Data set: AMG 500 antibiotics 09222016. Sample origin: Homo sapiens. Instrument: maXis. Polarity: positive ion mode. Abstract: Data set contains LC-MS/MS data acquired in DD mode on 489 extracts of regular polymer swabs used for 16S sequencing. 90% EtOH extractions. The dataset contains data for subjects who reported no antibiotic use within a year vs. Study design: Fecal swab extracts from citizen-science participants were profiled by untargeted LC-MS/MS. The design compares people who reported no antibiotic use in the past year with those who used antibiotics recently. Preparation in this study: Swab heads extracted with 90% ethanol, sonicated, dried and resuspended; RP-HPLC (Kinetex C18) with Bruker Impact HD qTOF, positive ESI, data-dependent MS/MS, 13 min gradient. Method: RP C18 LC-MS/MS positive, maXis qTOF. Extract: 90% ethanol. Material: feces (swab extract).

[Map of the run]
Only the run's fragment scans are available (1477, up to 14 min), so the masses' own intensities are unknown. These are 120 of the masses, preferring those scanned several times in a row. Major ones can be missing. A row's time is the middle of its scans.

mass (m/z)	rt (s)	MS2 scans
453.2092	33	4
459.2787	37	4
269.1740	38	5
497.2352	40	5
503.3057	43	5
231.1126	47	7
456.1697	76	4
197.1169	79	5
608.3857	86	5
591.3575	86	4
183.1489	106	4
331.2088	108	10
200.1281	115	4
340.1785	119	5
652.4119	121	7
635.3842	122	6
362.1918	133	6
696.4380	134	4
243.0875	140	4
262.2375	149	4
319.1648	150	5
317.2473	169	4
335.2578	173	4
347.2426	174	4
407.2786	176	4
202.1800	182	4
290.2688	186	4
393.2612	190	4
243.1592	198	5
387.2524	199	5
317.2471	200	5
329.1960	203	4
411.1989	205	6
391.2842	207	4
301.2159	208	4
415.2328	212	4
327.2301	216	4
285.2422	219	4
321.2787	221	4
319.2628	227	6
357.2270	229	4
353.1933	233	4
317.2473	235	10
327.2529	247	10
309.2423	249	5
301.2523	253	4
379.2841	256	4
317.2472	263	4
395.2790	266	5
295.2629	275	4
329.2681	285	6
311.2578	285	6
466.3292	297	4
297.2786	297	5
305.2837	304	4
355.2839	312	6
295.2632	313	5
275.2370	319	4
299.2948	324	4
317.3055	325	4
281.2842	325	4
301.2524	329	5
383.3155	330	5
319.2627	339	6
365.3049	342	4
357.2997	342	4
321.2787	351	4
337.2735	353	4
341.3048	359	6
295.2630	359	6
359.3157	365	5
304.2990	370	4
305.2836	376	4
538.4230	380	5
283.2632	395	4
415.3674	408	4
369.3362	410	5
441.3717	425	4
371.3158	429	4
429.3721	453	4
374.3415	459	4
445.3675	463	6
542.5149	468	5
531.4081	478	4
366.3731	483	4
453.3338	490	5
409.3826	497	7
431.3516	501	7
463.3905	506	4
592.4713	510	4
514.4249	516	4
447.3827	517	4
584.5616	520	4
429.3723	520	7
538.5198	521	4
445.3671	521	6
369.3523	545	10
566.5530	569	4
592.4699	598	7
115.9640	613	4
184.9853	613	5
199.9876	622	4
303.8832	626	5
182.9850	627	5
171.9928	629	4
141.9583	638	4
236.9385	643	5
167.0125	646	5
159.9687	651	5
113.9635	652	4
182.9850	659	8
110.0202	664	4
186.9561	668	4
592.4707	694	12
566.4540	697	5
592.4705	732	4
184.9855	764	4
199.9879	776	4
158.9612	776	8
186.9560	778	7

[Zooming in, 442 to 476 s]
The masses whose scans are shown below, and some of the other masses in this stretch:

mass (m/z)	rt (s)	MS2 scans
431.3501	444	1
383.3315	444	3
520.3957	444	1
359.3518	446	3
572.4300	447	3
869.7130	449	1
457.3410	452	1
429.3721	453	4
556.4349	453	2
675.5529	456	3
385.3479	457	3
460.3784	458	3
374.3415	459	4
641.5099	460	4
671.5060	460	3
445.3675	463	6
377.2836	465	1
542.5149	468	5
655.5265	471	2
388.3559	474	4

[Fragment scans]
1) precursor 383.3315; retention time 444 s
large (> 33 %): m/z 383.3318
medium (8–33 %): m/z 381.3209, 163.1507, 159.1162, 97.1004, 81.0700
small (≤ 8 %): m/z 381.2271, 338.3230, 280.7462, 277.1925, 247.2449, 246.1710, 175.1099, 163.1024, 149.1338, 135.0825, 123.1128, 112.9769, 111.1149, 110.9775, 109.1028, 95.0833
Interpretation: Ion formula probably C27H43O+.

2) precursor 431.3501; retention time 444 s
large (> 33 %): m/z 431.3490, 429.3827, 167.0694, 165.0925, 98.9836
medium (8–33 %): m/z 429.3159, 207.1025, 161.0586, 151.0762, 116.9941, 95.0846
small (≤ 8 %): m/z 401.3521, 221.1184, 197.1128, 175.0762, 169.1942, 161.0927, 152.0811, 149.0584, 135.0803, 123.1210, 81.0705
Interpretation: Ion formula probably C28H47O3+. This scan alone may not settle the call.

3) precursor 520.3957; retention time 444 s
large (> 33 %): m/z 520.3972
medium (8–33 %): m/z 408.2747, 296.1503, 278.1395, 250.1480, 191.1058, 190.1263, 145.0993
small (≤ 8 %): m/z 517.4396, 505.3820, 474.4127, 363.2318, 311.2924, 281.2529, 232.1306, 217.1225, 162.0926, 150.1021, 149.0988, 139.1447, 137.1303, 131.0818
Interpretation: Small ions: 150.1021 C8H12N3+.

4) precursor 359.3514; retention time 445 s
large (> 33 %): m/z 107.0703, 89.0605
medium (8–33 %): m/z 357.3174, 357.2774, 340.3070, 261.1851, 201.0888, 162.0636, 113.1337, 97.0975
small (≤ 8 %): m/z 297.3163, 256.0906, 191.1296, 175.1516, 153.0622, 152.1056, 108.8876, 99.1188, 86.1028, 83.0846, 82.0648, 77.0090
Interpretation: C22H47O3+; most likely C22H46O3 as [M+H]+. No structure assigned. This scan alone may not settle the call.
Possible structures for C22H46O3 [M+H]+ (probability): 0.46 2-(2-octadecoxyethoxy)ethanol, CCCCCCCCCCCCCCCCCCOCCOCCO | 0.03 2-[2-(16-methylheptadecoxy)ethoxy]ethanol, CC(C)CCCCCCCCCCCCCCCOCCOCCO | 0.03 2-methoxy-3-octadecoxypropan-1-ol, CCCCCCCCCCCCCCCCCCOCC(CO)OC | 0.48 not listed
Assigned peaks: 83.0846 C6H11+ | 107.0703 C4H11O3+

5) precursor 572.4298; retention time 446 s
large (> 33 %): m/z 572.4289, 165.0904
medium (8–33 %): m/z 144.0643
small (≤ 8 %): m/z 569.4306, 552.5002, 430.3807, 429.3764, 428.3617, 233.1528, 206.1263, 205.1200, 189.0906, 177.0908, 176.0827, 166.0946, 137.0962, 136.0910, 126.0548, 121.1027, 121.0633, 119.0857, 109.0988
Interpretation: Small ions: 137.0962 C9H13O+, 126.0548 C6H8NO2+.

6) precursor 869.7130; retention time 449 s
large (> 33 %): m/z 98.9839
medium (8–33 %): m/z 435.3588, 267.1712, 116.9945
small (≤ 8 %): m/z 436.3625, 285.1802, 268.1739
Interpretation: Ion formula probably C48H103O8P2+. This ion alone may not settle the call.
Assigned peaks: 98.9839 H4O4P+ | 267.1712 C12H28O4P+ | 435.3588 C24H52O4P+

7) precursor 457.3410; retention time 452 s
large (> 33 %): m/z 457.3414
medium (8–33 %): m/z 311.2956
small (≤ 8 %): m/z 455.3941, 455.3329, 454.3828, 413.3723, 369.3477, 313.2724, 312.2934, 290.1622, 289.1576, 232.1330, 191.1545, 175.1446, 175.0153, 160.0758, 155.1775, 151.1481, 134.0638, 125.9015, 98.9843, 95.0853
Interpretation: Composition C24H51NaO4P+; not identified further. This ion alone may not settle the call.

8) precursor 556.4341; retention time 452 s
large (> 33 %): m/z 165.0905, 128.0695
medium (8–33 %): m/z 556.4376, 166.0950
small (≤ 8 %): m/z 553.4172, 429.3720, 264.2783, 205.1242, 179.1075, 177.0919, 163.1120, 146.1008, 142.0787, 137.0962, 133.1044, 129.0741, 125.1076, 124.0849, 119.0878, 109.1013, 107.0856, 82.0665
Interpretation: Ion formula probably C35H58NO4+. Class: Prenol lipids.
Assigned peaks: 109.1013 C8H13+ | 128.0695 C6H10NO2+ | 165.0905 C10H13O2+ | 556.4376 C35H58NO4+ precursor

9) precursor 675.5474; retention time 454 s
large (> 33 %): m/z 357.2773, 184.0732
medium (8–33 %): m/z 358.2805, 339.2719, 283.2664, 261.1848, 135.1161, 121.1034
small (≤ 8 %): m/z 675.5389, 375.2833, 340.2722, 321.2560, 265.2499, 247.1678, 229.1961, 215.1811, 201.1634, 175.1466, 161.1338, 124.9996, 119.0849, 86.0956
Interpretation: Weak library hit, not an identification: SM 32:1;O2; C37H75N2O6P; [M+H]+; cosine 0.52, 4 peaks. Small ions: 135.1161 C10H15+.

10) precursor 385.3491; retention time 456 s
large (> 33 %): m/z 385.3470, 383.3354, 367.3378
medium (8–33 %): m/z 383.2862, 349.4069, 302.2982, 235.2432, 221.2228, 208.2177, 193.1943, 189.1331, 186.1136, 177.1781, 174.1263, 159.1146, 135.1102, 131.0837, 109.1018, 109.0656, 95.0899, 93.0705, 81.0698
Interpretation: Mass differences fit H2O to 367.3378. Small ions: 109.1018 C8H13+, 93.0705 C7H9+, 81.0698 C6H9+.

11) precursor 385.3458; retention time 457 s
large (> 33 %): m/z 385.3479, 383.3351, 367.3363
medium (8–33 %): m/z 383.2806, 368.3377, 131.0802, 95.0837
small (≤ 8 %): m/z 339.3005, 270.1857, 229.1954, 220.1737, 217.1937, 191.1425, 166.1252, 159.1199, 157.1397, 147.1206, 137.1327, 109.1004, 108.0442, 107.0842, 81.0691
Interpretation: Composition C27H45O+; not identified further.

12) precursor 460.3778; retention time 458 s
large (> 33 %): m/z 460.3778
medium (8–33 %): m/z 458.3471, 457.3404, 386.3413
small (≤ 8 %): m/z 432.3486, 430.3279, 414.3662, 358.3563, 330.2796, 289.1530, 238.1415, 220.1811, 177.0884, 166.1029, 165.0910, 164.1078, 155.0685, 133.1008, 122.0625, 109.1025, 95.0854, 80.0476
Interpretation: Ion formula probably C29H50NO3+.

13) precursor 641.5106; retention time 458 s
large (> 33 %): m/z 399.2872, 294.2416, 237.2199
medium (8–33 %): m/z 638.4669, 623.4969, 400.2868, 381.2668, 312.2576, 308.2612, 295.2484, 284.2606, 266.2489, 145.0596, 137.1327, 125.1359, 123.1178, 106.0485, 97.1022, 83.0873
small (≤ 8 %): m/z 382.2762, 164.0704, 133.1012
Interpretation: C36H69N2O7+; most likely C36H68N2O7 as [M+H]+. No structure assigned.

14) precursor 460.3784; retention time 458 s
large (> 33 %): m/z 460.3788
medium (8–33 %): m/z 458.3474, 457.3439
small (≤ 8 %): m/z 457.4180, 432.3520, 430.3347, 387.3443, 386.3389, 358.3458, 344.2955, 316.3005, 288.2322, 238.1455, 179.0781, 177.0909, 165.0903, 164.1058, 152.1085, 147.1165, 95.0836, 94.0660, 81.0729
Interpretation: Ion formula probably C29H50NO3+.

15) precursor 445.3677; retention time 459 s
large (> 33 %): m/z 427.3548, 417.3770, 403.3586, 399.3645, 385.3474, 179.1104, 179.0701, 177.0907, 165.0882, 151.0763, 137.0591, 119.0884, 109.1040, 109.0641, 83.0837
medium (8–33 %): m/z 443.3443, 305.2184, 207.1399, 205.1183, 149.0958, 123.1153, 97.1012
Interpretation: Mass differences fit C2H4O2 to 385.3474. Small ions: 149.0958 C10H13O+, 97.1012 C7H13+.

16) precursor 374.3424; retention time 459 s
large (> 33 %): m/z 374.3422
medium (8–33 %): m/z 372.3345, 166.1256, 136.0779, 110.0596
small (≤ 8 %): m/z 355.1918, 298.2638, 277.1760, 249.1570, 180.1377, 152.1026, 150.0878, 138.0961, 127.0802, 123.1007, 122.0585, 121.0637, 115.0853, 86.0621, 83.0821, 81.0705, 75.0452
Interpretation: Ion formula probably C25H44NO+.

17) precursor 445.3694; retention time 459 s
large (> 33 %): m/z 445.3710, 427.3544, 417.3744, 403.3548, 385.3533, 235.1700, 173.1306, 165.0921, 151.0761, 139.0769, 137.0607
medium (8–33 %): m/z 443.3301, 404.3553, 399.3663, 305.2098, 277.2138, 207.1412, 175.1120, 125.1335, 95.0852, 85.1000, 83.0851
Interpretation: Ion formula probably C29H49O3+. This scan alone may not settle the call.

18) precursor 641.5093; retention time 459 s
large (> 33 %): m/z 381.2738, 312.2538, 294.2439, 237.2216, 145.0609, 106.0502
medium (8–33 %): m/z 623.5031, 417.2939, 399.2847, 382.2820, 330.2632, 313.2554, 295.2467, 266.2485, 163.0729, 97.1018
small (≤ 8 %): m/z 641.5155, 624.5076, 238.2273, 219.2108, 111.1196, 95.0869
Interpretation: Composition C36H69N2O7+; not identified further. Class: Carboxylic acids and derivatives.
Assigned peaks: 97.1018 C7H13+ | 106.0502 C3H8NO3+ | 145.0609 C5H9N2O3+ | 219.2108 C16H27+ | 237.2216 C16H29O+ | 266.2485 C17H32NO+ | 312.2538 C18H34NO3+ | 330.2632 C18H36NO4+ | 381.2738 C21H37N2O4+ | 399.2847 C21H39N2O5+ | 417.2939 C21H41N2O6+ | 641.5155 C36H69N2O7+ precursor

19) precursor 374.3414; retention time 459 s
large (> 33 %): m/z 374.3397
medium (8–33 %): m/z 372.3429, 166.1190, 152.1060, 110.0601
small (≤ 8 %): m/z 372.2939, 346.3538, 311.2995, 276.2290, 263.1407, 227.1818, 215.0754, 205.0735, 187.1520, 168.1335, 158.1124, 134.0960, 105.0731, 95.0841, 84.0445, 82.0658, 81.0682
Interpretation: Ion formula probably C25H44NO+.

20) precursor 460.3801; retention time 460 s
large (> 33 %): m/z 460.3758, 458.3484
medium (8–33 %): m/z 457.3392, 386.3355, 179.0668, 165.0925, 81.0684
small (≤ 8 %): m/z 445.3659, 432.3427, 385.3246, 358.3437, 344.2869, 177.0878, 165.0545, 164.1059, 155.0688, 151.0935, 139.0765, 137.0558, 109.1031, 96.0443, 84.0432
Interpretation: Ion formula probably C29H50NO3+. This scan alone may not settle the call.

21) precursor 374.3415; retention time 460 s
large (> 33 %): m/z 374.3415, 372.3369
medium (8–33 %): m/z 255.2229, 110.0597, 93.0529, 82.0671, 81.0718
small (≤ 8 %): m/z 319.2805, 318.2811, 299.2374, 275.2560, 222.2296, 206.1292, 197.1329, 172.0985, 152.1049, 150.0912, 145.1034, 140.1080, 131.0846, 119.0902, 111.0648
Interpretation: Small ions: 150.0912 C9H12NO+, 131.0846 C10H11+.

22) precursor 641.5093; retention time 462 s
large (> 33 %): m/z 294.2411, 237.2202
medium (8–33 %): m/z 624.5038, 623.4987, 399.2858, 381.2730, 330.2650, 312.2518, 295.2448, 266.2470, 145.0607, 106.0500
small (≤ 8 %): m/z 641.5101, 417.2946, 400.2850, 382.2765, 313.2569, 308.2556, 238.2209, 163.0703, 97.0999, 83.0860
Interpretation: C36H69N2O7+; most likely C36H68N2O7 as [M+H]+. No structure assigned. Class: Carboxylic acids and derivatives.
Possible structures for C36H68N2O7 [M+H]+ (probability): 0.14 Topostin D (D640), CCCCCCCCCCCCCC(CC(=O)NCC(=O)NC(CO)C(=O)O)OC(=O)CCCCCCCCCCCC(C)C | 0.14 CC(C)CCCCCCCCCCCC(=O)OC(CCCCCCCCCCC(C)C)CC(=O)NCC(=O)NC(CO)C(=O)O | 0.04 NAGlySer 15:0/16:0, CCCCCCCCCCCCCCC(=O)OC(CCCCCCCC)CCCCCCC(=O)NCC(=O)NC(CO)C(=O)O | 0.68 not listed
Assigned peaks: 106.0500 C3H8NO3+ | 145.0607 C5H9N2O3+ | 163.0703 C5H11N2O4+ | 237.2202 C16H29O+ | 266.2470 C17H32NO+ | 294.2411 C18H32NO2+ | 312.2518 C18H34NO3+ | 330.2650 C18H36NO4+ | 381.2730 C21H37N2O4+ | 399.2858 C21H39N2O5+ | 417.2946 C21H41N2O6+ | 623.4987 C36H67N2O6+ (H2O lost) | 624.5038 C36H68N2O6+• | 641.5101 C36H69N2O7+ precursor

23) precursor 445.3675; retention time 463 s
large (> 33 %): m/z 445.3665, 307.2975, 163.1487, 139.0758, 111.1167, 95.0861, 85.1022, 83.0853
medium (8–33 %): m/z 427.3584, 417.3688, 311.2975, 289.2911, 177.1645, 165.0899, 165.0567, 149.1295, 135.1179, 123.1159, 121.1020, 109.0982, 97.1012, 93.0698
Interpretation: C29H49O3+; most likely C29H48O3 as [M+H]+. No structure assigned.
Assigned peaks: 83.0853 C6H11+ | 93.0698 C7H9+ | 95.0861 C7H11+ | 97.1012 C7H13+ | 111.1167 C8H15+ | 123.1159 C9H15+ | 139.0758 C8H11O2+ | 163.1487 C12H19+ | 165.0899 C10H13O2+ | 307.2975 C21H39O+ | 427.3584 C29H47O2+ (H2O lost) | 445.3665 C29H49O3+ precursor

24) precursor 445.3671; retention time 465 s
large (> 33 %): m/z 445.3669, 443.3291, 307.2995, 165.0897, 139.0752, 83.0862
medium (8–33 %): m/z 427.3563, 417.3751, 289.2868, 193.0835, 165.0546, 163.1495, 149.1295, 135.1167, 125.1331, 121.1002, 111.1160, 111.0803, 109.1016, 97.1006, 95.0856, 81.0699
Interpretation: C29H49O3+; most likely C29H48O3 as [M+H]+. No structure assigned.
Possible structures for C29H48O3 [M+H]+ (probability): 0.13 CCCCCCCCCCCCCCCCCCC=CC(=O)c1ccc(OC)c(OC)c1 (in silico) | 0.07 CC(=CC(=O)c1c(C)c(O)c(C)c(C)c1O)CCCC(C)CCCC(C)CCCC(C)C | 0.80 not listed
Assigned peaks: 81.0699 C6H9+ | 83.0862 C6H11+ | 95.0856 C7H11+ | 97.1006 C7H13+ | 109.1016 C8H13+ | 111.0803 C7H11O+ | 111.1160 C8H15+ | 121.1002 C9H13+ | 125.1331 C9H17+ | 135.1167 C10H15+ | 139.0752 C8H11O2+ | 165.0546 C9H9O3+ | 307.2995 C21H39O+ | 427.3563 C29H47O2+ (H2O lost) | 445.3669 C29H49O3+ precursor

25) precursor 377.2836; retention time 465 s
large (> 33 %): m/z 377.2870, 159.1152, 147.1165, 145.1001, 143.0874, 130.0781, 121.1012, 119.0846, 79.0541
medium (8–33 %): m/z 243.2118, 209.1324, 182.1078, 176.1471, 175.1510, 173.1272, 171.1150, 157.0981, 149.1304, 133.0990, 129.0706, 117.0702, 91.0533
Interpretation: Small ions: 147.1165 C11H15+, 145.1001 C11H13+, 121.1012 C9H13+, 119.0846 C9H11+, 117.0702 C9H9+, 91.0533 C7H7+, 79.0541 C6H7+.

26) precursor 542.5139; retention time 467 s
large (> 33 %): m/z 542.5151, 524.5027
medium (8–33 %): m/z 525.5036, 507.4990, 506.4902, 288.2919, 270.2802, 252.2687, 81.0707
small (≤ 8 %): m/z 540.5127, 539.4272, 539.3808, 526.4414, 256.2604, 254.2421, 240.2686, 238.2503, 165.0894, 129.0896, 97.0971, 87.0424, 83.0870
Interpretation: C33H68NO4+; most likely C33H67NO4 as [M+H]+. No structure assigned. Class: Sphingolipids. This scan alone may not settle the call.
Assigned peaks: 81.0707 C6H9+ | 240.2686 C16H34N+ | 252.2687 C17H34N+ | 506.4902 C33H64NO2+ (2 H2O lost) | 524.5027 C33H66NO3+ (H2O lost)

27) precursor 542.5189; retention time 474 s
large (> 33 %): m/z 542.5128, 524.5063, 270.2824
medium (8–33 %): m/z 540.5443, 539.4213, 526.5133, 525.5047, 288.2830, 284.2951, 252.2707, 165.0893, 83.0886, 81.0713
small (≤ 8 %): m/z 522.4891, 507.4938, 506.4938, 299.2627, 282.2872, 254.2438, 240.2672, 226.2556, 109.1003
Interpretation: Mass differences fit H2O to 524.5063. Small ions: 109.1003 C8H13+.

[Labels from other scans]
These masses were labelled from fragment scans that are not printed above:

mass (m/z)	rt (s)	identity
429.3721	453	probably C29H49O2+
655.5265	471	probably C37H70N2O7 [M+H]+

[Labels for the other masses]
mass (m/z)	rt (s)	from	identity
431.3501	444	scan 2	tentatively C28H47O3+
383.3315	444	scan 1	tentatively C27H43O+
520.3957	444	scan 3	not assigned
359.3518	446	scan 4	probably C22H46O3 [M+H]+
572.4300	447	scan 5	not assigned
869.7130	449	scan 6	tentatively C48H103O8P2+
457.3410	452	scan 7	probably C24H51NaO4P+
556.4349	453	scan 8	tentatively C35H58NO4+
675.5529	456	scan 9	not assigned
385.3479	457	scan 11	probably C27H45O+
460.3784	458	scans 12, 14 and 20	tentatively C29H50NO3+
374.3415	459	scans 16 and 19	tentatively C25H44NO+
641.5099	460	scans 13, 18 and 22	probably C36H68N2O7 [M+H]+
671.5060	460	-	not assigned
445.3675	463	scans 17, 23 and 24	probably C29H48O3 [M+H]+
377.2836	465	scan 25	not assigned
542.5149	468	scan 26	probably C33H67NO4 [M+H]+
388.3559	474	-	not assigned